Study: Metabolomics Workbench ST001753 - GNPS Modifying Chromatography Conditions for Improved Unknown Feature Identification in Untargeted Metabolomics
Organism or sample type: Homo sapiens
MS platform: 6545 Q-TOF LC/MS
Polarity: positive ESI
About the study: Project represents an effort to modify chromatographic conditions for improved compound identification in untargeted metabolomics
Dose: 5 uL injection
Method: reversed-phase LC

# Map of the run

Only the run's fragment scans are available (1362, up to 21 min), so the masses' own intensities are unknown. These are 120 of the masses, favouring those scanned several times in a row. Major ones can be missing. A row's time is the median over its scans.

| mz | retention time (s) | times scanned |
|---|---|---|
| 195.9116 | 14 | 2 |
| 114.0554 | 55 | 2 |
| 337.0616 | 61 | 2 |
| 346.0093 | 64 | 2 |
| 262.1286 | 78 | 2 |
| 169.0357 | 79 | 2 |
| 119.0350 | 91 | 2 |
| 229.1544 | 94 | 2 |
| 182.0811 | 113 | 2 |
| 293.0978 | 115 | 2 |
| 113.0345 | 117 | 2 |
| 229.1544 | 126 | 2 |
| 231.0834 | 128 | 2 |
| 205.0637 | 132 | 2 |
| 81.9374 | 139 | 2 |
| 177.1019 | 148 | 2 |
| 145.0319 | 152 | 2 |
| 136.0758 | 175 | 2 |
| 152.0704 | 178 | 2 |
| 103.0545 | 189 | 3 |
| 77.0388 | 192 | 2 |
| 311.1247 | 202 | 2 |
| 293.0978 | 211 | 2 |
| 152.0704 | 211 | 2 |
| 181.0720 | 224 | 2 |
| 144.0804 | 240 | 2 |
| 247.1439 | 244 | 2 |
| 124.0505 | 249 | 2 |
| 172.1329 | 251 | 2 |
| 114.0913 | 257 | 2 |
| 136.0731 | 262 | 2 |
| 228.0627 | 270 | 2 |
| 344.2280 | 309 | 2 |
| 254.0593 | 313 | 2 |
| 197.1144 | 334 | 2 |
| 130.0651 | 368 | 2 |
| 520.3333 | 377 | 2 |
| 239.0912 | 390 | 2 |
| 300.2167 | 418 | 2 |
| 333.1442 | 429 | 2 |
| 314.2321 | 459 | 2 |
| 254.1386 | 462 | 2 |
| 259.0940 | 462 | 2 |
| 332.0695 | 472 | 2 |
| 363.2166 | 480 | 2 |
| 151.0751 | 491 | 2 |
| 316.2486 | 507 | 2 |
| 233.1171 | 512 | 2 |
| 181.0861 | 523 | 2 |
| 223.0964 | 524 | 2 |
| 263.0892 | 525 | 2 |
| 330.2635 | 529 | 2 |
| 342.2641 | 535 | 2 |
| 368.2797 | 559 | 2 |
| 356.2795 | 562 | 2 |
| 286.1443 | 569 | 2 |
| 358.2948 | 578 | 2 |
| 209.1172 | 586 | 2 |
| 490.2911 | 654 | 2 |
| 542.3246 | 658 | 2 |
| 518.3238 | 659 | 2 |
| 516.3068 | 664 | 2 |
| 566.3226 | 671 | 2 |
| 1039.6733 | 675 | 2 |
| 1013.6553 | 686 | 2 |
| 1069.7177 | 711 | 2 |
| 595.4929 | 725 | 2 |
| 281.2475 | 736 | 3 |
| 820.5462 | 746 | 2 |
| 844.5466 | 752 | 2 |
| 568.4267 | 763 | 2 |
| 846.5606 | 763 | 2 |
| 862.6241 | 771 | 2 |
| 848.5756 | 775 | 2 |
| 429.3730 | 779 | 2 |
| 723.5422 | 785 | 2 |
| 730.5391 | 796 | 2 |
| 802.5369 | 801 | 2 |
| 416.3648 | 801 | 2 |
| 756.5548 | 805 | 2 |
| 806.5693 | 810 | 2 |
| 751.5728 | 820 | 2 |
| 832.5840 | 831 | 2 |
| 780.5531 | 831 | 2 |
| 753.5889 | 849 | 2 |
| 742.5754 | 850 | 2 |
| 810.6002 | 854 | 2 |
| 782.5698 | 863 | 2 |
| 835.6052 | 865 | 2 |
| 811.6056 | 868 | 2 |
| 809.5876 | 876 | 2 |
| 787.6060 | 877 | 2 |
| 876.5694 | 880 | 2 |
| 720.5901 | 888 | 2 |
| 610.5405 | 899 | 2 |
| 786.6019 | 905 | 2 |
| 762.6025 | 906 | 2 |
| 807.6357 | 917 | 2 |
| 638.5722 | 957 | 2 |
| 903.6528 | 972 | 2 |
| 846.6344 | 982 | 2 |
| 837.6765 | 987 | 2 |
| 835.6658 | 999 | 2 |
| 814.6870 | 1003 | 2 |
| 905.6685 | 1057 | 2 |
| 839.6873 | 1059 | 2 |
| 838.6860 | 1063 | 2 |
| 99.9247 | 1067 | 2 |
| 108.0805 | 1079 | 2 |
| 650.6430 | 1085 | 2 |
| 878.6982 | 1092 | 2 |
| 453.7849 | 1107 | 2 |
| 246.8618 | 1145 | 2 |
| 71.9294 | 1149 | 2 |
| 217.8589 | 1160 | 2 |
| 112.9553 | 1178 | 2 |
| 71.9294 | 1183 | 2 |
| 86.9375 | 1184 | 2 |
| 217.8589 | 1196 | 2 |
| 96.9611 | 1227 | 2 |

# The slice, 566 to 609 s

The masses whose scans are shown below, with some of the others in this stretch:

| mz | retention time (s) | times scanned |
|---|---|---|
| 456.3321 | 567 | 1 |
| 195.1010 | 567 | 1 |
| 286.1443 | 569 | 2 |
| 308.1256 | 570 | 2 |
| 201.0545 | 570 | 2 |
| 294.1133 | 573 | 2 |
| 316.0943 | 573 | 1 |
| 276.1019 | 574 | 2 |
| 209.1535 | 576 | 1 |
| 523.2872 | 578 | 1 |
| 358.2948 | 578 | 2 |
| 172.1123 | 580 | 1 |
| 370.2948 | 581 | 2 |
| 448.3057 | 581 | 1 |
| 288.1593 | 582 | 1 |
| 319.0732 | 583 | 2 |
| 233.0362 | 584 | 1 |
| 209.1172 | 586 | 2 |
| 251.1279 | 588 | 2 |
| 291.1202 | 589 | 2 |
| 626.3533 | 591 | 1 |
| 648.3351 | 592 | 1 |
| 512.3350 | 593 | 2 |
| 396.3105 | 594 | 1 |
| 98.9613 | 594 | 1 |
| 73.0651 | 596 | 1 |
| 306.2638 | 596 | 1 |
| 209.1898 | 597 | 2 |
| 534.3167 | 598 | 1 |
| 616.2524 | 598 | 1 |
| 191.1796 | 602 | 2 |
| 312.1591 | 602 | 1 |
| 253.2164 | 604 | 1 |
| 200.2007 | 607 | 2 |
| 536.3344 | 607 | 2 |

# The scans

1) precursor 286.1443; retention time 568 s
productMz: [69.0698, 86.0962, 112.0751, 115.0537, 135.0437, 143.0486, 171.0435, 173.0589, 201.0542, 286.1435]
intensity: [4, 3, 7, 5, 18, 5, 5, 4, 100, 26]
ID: Piperine, C17H19NO3, [M+H]+, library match (level 2). SMILES O=C(C=CC=Cc1ccc2c(c1)OCO2)N1CCCCC1 Regioisomers cannot be ruled out by MS2. (Alkaloids and derivatives).
Fragment ions: 69.0698 C5H9+; 86.0962 C5H12N+; 112.0751 C6H10NO+; 115.0537 C9H7+; 135.0437 C8H7O2+; 143.0486 C10H7O+; 171.0435 C11H7O2+; 173.0589 C11H9O2+; 201.0542 C12H9O3+ loss of C5H11N; 286.1435 precursor

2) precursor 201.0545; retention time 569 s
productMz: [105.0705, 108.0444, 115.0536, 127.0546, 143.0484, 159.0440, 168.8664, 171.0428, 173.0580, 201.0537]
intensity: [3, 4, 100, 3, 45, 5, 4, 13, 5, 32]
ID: The ion is C12H9O3+. Class: Benzodioxoles.
Fragment ions: 115.0536 C9H7+ loss of C3H2O3; 143.0484 C10H7O+ loss of C2H2O2; 159.0440 C10H7O2+ loss of C2H2O; 171.0428 C11H7O2+ loss of CH2O; 201.0537 precursor

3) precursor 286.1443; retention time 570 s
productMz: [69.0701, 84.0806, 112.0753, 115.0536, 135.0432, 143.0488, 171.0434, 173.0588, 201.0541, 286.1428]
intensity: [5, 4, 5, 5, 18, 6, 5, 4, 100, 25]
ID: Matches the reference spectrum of Piperine. Formula C17H19NO3, ion [M+H]+, structure C1Oc2ccc(C=CC=CC(=O)N3CCCCC3)cc2O1. Belongs to Alkaloids and derivatives.
Fragment ions: 69.0701 C5H9+; 84.0806 C5H10N+ tetrahydropyridinium (piperidine type); 112.0753 C6H10NO+; 115.0536 C9H7+; 135.0432 C8H7O2+; 143.0488 C10H7O+; 171.0434 C11H7O2+; 173.0588 C11H9O2+; 201.0541 C12H9O3+ loss of C5H11N; 286.1428 precursor

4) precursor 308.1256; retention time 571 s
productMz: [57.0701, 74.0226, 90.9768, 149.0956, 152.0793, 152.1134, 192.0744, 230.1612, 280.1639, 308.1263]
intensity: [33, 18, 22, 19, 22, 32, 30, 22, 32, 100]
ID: Elutes with scan 1, and together they fit one molecule, C17H19NO3, as [M+H]+ there and [M+Na]+ here. The ion is then C17H19NNaO3+.

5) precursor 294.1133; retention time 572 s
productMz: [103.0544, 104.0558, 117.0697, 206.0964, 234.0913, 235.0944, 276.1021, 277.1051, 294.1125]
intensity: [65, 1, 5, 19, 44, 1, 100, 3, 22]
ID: Neutral formula C18H15NO3 ([M+H]+); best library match oxaprozin, SMILES O=C(O)CCc1nc(-c2ccccc2)c(-c2ccccc2)o1. Stereochemistry is not determined. Class: Azoles.
Fragment ions: 103.0544 C8H7+; 117.0697 C9H9+; 206.0964 C15H12N+ loss of C3H4O3; 234.0913 C16H12NO+ loss of C2H4O2; 276.1021 C18H14NO2+ loss of H2O; 294.1125 precursor

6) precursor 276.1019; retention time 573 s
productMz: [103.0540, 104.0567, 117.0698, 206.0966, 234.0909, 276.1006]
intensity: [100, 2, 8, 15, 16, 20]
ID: Comes out with scan 5, and together they fit one molecule, C18H15NO3, as [M+H]+ there and [M+H-H2O]+ here. [M+H-H2O]+ of C18H15NO3: oxaprozin, O=C(O)CCc1nc(-c2ccccc2)c(-c2ccccc2)o1. Class: Azoles.
Ranked candidates for C18H15NO3 [M+H-H2O]+: oxaprozin, O=C(O)CCc1nc(-c2ccccc2)c(-c2ccccc2)o1 (0.91); other (0.09)
Fragment ions: 103.0540 C8H7+; 117.0698 C9H9+; 206.0966 C15H12N+ loss of C3H2O2; 234.0909 C16H12NO+ loss of C2H2O; 276.1006 precursor

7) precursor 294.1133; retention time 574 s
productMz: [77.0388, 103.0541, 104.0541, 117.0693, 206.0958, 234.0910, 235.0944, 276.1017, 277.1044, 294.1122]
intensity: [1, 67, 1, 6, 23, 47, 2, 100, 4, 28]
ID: [M+H]+ of oxaprozin (C18H15NO3); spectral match. O=C(O)CCc1nc(-c2ccccc2)c(-c2ccccc2)o1. Class: Azoles.
Fragment ions: 103.0541 C8H7+; 117.0693 C9H9+; 206.0958 C15H12N+ loss of C3H4O3; 234.0910 C16H12NO+ loss of C2H4O2; 276.1017 C18H14NO2+ loss of H2O; 294.1122 precursor

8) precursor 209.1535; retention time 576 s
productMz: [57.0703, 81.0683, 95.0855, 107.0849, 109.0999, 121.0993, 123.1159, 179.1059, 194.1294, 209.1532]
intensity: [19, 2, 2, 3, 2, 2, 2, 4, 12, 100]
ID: The ion is C13H21O2+.
Fragment ions: 57.0703 C4H9+; 95.0855 C7H11+; 107.0849 C8H11+; 123.1159 C9H15+ loss of C4H6O2; 179.1059 C11H15O2+ loss of C2H6; 194.1294 C12H18O2+•; 209.1532 precursor

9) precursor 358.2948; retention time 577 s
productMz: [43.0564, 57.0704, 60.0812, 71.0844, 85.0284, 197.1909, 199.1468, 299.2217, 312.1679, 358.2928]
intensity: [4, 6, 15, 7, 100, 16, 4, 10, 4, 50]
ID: Lipid: CAR 13:0 (C20H39NO4, [M+H]+).
Fragment ions: 57.0704 C4H9+; 60.0812 C3H10N+; 71.0844 C5H11+; 85.0284 C4H5O2+; 299.2217 C17H31O4+ loss of C3H9N; 358.2928 precursor

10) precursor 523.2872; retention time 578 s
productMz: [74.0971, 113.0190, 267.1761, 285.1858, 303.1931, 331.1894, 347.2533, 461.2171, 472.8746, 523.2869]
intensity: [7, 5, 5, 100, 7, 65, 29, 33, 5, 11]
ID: Losses from the precursor: C6H8O6 to 347.2533. Fragments with one fitting formula: 74.0971 C4H12N+.

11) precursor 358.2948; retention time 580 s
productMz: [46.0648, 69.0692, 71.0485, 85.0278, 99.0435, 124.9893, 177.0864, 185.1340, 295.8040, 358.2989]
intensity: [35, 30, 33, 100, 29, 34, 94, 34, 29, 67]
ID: Fragments with one fitting formula: 85.0278 C4H5O2+, 69.0692 C5H9+, 46.0648 C2H8N+.

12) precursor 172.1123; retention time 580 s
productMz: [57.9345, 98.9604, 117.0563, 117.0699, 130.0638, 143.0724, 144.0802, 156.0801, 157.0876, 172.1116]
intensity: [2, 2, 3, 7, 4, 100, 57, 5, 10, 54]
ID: The ion is C12H14N+.
Fragment ions: 117.0699 C9H9+ loss of C3H5N; 143.0724 C10H9N+•; 144.0802 C10H10N+ loss of C2H4; 156.0801 C11H10N+ loss of CH4; 157.0876 C11H11N+•; 172.1116 precursor

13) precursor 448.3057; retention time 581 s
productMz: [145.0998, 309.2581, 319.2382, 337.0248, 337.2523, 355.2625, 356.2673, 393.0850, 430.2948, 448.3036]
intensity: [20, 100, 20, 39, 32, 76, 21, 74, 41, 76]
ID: Ion C26H42NO5+, likely [M+H]+ of C26H41NO5; structure open. Class: Steroids and steroid derivatives.
Ranked candidates for C26H41NO5 [M+H]+: CC(CCC(=O)NCC(=O)O)C1CCC2C3CCC4CC(O)CCC4(C)C3CC(=O)C12C (in silico) (0.06); 7-oxo-glycolithocholate, CC(CCC(=O)NCC(=O)O)C1CCC2C3C(=O)CC4CC(O)CCC4(C)C3CCC12C (0.05); other (0.89)
Fragment ions: 309.2581 C23H33+; 337.2523 C24H33O+; 355.2625 C24H35O2+ loss of C2H7NO3; 430.2948 C26H40NO4+ loss of H2O; 448.3036 precursor

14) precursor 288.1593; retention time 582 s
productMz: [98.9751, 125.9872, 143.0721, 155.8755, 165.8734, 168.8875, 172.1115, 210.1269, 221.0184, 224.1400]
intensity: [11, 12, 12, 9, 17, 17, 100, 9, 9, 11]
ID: [M+H]+ of C17H21NO3; best candidate, uncertain: Etodolac, CCc1cccc2c3c([nH]c12)C(CC)(CC(=O)O)OCC3. Class: Indoles and derivatives.
Ranked candidates for C17H21NO3 [M+H]+: Etodolac, CCc1cccc2c3c([nH]c12)C(CC)(CC(=O)O)OCC3 (0.58); CCC1(CC(=O)O)OCCc2c1[nH]c1c(C)ccc(C)c21 (0.03); other (0.39)
Fragment ions: 143.0721 C10H9N+•; 172.1115 C12H14N+; 210.1269 C15H16N+ loss of C2H6O3; 224.1400 C13H20O3+•

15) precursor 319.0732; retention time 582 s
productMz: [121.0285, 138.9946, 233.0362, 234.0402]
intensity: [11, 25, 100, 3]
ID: [M+H]+ of C17H15ClO4: Fenofibric acid, CC(C)(Oc1ccc(C(=O)c2ccc(Cl)cc2)cc1)C(=O)O. Class: Benzene and substituted derivatives.
Ranked candidates for C17H15ClO4 [M+H]+: Fenofibric acid, CC(C)(Oc1ccc(C(=O)c2ccc(Cl)cc2)cc1)C(=O)O (0.97); other (0.03)
Fragment ions: 121.0285 C7H5O2+; 138.9946 C7H4ClO+; 233.0362 C13H10ClO2+ loss of C4H6O2

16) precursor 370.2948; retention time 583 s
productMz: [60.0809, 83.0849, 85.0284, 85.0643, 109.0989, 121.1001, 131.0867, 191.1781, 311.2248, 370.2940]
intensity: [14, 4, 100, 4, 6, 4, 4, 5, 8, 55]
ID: Ion C21H40NO4+, likely [M]+ of C21H40NO4; structure open. Class: Fatty Acyls.
Fragment ions: 60.0809 C3H10N+; 85.0284 C4H5O2+; 85.0643 C5H9O+; 191.1781 C14H23+; 370.2940 precursor

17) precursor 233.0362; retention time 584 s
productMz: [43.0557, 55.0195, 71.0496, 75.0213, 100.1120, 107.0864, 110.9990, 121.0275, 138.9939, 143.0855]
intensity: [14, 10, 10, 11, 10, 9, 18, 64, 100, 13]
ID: Ion C13H10ClO2+, likely [M+H]+ of C13H9ClO2; structure open. Class: Benzene and substituted derivatives.
Ranked candidates for C13H9ClO2 [M+H]+: 4-Chloro-4'-hydroxybenzophenone, O=C(c1ccc(O)cc1)c1ccc(Cl)cc1 (0.16); (4-chlorophenyl)-(2-hydroxyphenyl)methanone, O=C(c1ccc(Cl)cc1)c1ccccc1O (0.09); other (0.75)
Fragment ions: 110.9990 C6H4Cl+; 121.0275 C7H5O2+; 138.9939 C7H4ClO+ loss of C6H6O

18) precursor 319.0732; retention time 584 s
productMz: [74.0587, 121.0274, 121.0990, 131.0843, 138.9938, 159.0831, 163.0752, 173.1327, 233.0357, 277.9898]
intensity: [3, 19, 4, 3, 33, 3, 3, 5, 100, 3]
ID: [M+H]+ of C17H15ClO4: Fenofibric acid, CC(C)(Oc1ccc(C(=O)c2ccc(Cl)cc2)cc1)C(=O)O. Class: Benzene and substituted derivatives.
Ranked candidates for C17H15ClO4 [M+H]+: Fenofibric acid, CC(C)(Oc1ccc(C(=O)c2ccc(Cl)cc2)cc1)C(=O)O (0.92); other (0.08)
Fragment ions: 121.0274 C7H5O2+; 138.9938 C7H4ClO+; 233.0357 C13H10ClO2+ loss of C4H6O2

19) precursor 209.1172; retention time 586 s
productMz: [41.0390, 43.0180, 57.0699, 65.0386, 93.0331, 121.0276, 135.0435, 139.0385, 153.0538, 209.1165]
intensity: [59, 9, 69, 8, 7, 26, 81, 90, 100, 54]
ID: The ion is C12H17O3+.
Fragment ions: 41.0390 C3H5+; 43.0180 C2H3O+; 57.0699 C4H9+; 65.0386 C5H5+; 93.0331 C6H5O+; 121.0276 C7H5O2+ loss of C5H12O; 135.0435 C8H7O2+ loss of C4H10O; 139.0385 C7H7O3+ loss of C5H10; 153.0538 C8H9O3+ loss of C4H8; 209.1165 precursor

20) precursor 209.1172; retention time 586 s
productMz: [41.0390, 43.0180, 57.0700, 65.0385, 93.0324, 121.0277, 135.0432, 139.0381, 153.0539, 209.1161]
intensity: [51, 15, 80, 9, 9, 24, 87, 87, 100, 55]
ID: The ion is C12H17O3+.
Fragment ions: 41.0390 C3H5+; 43.0180 C2H3O+; 57.0700 C4H9+; 65.0385 C5H5+; 93.0324 C6H5O+; 121.0277 C7H5O2+ loss of C5H12O; 135.0432 C8H7O2+ loss of C4H10O; 139.0381 C7H7O3+ loss of C5H10; 153.0539 C8H9O3+ loss of C4H8; 209.1161 precursor

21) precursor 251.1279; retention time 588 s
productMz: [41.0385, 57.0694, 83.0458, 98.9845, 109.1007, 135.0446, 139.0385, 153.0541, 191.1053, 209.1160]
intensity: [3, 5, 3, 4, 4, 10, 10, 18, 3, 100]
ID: Ion C14H19O4+, likely [M+H]+ of C14H18O4; structure open.
Fragment ions: 57.0694 C4H9+; 135.0446 C8H7O2+; 139.0385 C7H7O3+; 153.0541 C8H9O3+ loss of C6H10O; 209.1160 C12H17O3+ loss of C2H2O

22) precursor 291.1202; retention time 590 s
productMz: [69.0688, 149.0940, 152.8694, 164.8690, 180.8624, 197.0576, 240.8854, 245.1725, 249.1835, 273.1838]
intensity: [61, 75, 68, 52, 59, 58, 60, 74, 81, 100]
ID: Ion formula probably C14H20NaO5+. Some main peaks are unassigned, so the spectrum may be mixed.

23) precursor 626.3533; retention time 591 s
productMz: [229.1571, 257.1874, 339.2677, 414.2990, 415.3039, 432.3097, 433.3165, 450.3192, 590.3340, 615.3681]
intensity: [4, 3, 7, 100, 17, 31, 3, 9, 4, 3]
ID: Ion C32H52NO11+, likely [M+H]+ of C32H51NO11; structure open. Class: Steroids and steroid derivatives.
Ranked candidates for C32H51NO11 [M+H]+: CC(CCC(=O)NCC(=O)O)C1CCC2C3CCC4CC(OC5OC(C(=O)O)C(O)C(O)C5O)CCC4(C)C3CC(O)C12C (in silico) (0.17); Glycochenodeoxycholic acid 3-glucuronide, CC(CCC(=O)NCC(=O)O)C1CCC2C3C(O)CC4CC(OC5OC(C(=O)O)C(O)C(O)C5O)CCC4(C)C3CCC12C (0.15); other (0.68)
Fragment ions: 339.2677 C24H35O+; 414.2990 C26H40NO3+; 432.3097 C26H42NO4+; 450.3192 C26H44NO5+

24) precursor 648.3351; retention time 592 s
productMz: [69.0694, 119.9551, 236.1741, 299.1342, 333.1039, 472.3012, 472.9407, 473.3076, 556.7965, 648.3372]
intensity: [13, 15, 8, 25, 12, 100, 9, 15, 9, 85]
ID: Appears at about the same time as scan 23, and together they fit one molecule, C32H51NO11, as [M+H]+ there and [M+Na]+ here. So this ion is probably C32H51NNaO11+.
Fragment ions: 69.0694 C5H9+; 299.1342 C11H23O9+; 472.3012 C26H43NNaO5+; 473.3076 C23H46NaO8+; 648.3372 precursor

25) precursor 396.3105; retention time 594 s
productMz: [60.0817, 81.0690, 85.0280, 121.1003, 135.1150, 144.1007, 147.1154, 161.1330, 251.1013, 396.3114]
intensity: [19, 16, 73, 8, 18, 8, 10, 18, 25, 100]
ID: Ion formula probably C23H42NO4+. Class: Fatty Acyls.
Fragment ions: 60.0817 C3H10N+; 81.0690 C6H9+; 85.0280 C4H5O2+; 121.1003 C9H13+; 161.1330 C12H17+; 396.3114 precursor

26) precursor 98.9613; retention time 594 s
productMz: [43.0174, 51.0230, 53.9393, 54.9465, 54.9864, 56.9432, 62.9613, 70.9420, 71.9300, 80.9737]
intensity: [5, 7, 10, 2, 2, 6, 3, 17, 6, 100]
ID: Likely inorganic or metal-containing ion.

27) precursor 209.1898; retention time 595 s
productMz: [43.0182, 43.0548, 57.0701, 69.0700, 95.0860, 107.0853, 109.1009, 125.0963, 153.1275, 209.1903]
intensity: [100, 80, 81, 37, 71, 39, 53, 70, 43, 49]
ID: The ion is C14H25O+.
Fragment ions: 43.0182 C2H3O+; 43.0548 C3H7+; 57.0701 C4H9+; 69.0700 C5H9+; 95.0860 C7H11+; 107.0853 C8H11+; 109.1009 C8H13+; 125.0963 C8H13O+ loss of C6H12; 153.1275 C10H17O+ loss of C4H8; 209.1903 precursor

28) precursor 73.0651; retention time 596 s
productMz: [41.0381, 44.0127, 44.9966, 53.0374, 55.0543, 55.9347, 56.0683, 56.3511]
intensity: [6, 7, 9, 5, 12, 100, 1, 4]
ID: The ion is C4H9O+. Possibly formed in the source.

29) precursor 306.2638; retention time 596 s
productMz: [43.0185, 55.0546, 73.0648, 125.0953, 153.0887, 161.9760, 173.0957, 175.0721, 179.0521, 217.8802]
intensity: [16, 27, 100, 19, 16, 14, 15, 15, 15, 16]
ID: Ion formula probably C16H36NO4+.
Fragment ions: 43.0185 C2H3O+; 55.0546 C4H7+; 73.0648 C4H9O+; 125.0953 C8H13O+

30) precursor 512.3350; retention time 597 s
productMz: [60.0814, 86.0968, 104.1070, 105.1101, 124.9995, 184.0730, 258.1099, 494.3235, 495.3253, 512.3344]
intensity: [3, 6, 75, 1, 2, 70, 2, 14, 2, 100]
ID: Tentatively the lipid LPC 16:0;O (C24H50NO8P, [M+H]+).
Fragment ions: 86.0968 C5H12N+; 104.1070 C5H14NO+; 184.0730 C5H15NO4P+; 494.3235 C24H49NO7P+ loss of H2O; 512.3344 precursor

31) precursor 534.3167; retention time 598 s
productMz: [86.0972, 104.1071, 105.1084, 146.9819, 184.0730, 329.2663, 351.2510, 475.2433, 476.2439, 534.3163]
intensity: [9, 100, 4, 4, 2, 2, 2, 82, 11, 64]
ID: Elutes with scan 30, and the two masses fit one molecule, C24H50NO8P, as [M+H]+ there and [M+Na]+ here. Tentatively the lipid LPC 16:0;O (C24H50NO8P, [M+Na]+).
Fragment ions: 86.0972 C5H12N+; 104.1071 C5H14NO+; 146.9819 C2H5NaO4P+; 475.2433 C21H41NaO8P+ loss of C3H9N; 534.3163 precursor

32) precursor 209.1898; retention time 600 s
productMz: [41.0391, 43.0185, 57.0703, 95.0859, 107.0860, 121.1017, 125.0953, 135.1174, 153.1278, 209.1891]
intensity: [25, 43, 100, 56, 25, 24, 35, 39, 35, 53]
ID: The ion is C14H25O+.
Fragment ions: 41.0391 C3H5+; 43.0185 C2H3O+; 57.0703 C4H9+; 95.0859 C7H11+; 107.0860 C8H11+; 121.1017 C9H13+ loss of C5H12O; 125.0953 C8H13O+ loss of C6H12; 135.1174 C10H15+ loss of C4H10O; 153.1278 C10H17O+ loss of C4H8; 209.1891 precursor

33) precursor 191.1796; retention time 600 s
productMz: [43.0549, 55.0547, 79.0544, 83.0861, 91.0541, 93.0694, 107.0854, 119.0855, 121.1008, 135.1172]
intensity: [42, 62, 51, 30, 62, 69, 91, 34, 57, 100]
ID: The ion is C14H23+.
Fragment ions: 43.0549 C3H7+; 55.0547 C4H7+; 79.0544 C6H7+; 83.0861 C6H11+; 91.0541 C7H7+; 93.0694 C7H9+ loss of C7H14; 107.0854 C8H11+ loss of C6H12; 119.0855 C9H11+ loss of C5H12; 121.1008 C9H13+ loss of C5H10; 135.1172 C10H15+ loss of C4H8

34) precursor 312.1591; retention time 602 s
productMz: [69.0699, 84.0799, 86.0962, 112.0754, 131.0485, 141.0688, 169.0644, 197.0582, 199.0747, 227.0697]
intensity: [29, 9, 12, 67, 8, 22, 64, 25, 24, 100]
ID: [M+H]+ of C19H21NO3; a weak lead is Piperettine, O=C(C=CC=CC=Cc1ccc2c(c1)OCO2)N1CCCCC1 or something close to it. Class: Benzodioxoles.
Ranked candidates for C19H21NO3 [M+H]+: Piperettine, O=C(C=CC=CC=Cc1ccc2c(c1)OCO2)N1CCCCC1 (0.42); other (0.58)
Fragment ions: 69.0699 C5H9+; 84.0799 C5H10N+; 86.0962 C5H12N+; 112.0754 C6H10NO+; 131.0485 C9H7O+; 141.0688 C11H9+; 169.0644 C12H9O+; 199.0747 C13H11O2+; 227.0697 C14H11O3+ loss of C5H11N

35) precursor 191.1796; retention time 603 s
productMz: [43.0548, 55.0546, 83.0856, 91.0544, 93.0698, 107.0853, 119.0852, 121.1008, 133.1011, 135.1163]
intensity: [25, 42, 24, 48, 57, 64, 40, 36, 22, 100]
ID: The ion is C14H23+.
Fragment ions: 43.0548 C3H7+; 55.0546 C4H7+; 83.0856 C6H11+; 91.0544 C7H7+; 93.0698 C7H9+ loss of C7H14; 107.0853 C8H11+ loss of C6H12; 119.0852 C9H11+ loss of C5H12; 121.1008 C9H13+ loss of C5H10; 133.1011 C10H13+ loss of C4H10; 135.1163 C10H15+ loss of C4H8

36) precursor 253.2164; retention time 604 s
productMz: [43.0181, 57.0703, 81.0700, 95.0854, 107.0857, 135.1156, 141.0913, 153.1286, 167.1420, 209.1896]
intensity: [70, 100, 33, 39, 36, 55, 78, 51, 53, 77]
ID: Ion C16H29O2+, likely [M+H]+ of C16H28O2; structure open.
Fragment ions: 43.0181 C2H3O+; 57.0703 C4H9+; 81.0700 C6H9+; 95.0854 C7H11+; 107.0857 C8H11+; 135.1156 C10H15+; 141.0913 C8H13O2+; 167.1420 C11H19O+ loss of C5H10O; 209.1896 C14H25O+ loss of C2H4O

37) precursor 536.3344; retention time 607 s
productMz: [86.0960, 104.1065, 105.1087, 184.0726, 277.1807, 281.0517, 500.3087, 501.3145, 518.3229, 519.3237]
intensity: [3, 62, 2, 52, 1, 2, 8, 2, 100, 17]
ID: Ion C26H51NO8P+, likely [M+H]+ of C26H50NO8P; structure open. Class: Glycerophospholipids.
Fragment ions: 104.1065 C5H14NO+; 184.0726 C5H15NO4P+; 518.3229 C26H49NO7P+ loss of H2O

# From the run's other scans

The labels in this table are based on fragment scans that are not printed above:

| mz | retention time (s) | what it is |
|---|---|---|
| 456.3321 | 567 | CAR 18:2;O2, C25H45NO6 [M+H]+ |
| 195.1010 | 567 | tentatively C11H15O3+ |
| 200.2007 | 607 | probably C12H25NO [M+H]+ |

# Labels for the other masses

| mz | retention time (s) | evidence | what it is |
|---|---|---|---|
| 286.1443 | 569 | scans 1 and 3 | putatively Piperine, C17H19NO3 [M+H]+ |
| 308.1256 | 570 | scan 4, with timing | probably [M+Na]+ of the molecule that gives 286.1443 (putatively Piperine) |
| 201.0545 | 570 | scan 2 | C12H9O3+ |
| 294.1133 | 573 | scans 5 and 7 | putatively oxaprozin, C18H15NO3 [M+H]+ |
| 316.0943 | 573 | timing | probably [M+Na]+ of the molecule that gives 294.1133 (putatively oxaprozin) |
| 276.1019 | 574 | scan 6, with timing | probably [M+H-H2O]+ of the molecule that gives 294.1133 (putatively oxaprozin) |
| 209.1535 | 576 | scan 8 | C13H21O2+ |
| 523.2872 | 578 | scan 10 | no label |
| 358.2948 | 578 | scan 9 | CAR 13:0, C20H39NO4 [M+H]+ |
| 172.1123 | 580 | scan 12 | C12H14N+ |
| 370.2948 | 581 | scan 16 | probably C21H40NO4 [M]+ |
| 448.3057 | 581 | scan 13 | probably C26H41NO5 [M+H]+ |
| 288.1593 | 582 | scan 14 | tentatively Etodolac, C17H21NO3 [M+H]+ |
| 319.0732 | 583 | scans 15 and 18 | Fenofibric acid, C17H15ClO4 [M+H]+ |
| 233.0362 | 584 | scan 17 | probably C13H9ClO2 [M+H]+ |
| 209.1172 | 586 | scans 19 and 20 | C12H17O3+ |
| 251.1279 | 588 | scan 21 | probably C14H18O4 [M+H]+ |
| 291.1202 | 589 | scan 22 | tentatively C14H20NaO5+ (the spectrum may be mixed) |
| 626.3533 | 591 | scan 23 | probably C32H51NO11 [M+H]+ |
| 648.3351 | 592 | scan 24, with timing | probably [M+Na]+ of the molecule that gives 626.3533 (C32H51NO11) |
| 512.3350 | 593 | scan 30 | tentatively LPC 16:0;O, C24H50NO8P [M+H]+ |
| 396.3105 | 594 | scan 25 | tentatively C23H42NO4+ |
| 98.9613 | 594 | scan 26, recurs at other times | probably an inorganic or metal-containing ion (perhaps background, or a peak's tail) |
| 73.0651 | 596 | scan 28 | probably C4H9O+ |
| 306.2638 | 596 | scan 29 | tentatively C16H36NO4+ |
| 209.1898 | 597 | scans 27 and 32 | C14H25O+ |
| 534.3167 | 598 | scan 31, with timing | probably [M+Na]+ of the molecule that gives 512.3350 (tentatively LPC 16:0;O) |
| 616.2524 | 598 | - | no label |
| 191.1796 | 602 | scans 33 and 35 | C14H23+ |
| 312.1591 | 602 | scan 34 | tentatively Piperettine or an isomer, C19H21NO3 [M+H]+ |
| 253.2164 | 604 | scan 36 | probably C16H28O2 [M+H]+ |
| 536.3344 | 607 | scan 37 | probably C26H50NO8P [M+H]+ |

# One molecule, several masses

- At 569 s, 2 masses probably come from one molecule, putatively Piperine (C17H19NO3): 286.1443 [M+H]+ and 308.1256 [M+Na]+.
- At 573 s, 3 masses probably come from one molecule, putatively oxaprozin (C18H15NO3): 294.1133 [M+H]+, 316.0943 [M+Na]+ and 276.1019 [M+H-H2O]+.
- At 591 s, 2 masses probably come from one molecule, C32H51NO11: 626.3533 [M+H]+ and 648.3351 [M+Na]+.
- At 593 s, 2 masses probably come from one molecule, tentatively LPC 16:0;O (C24H50NO8P): 512.3350 [M+H]+ and 534.3167 [M+Na]+.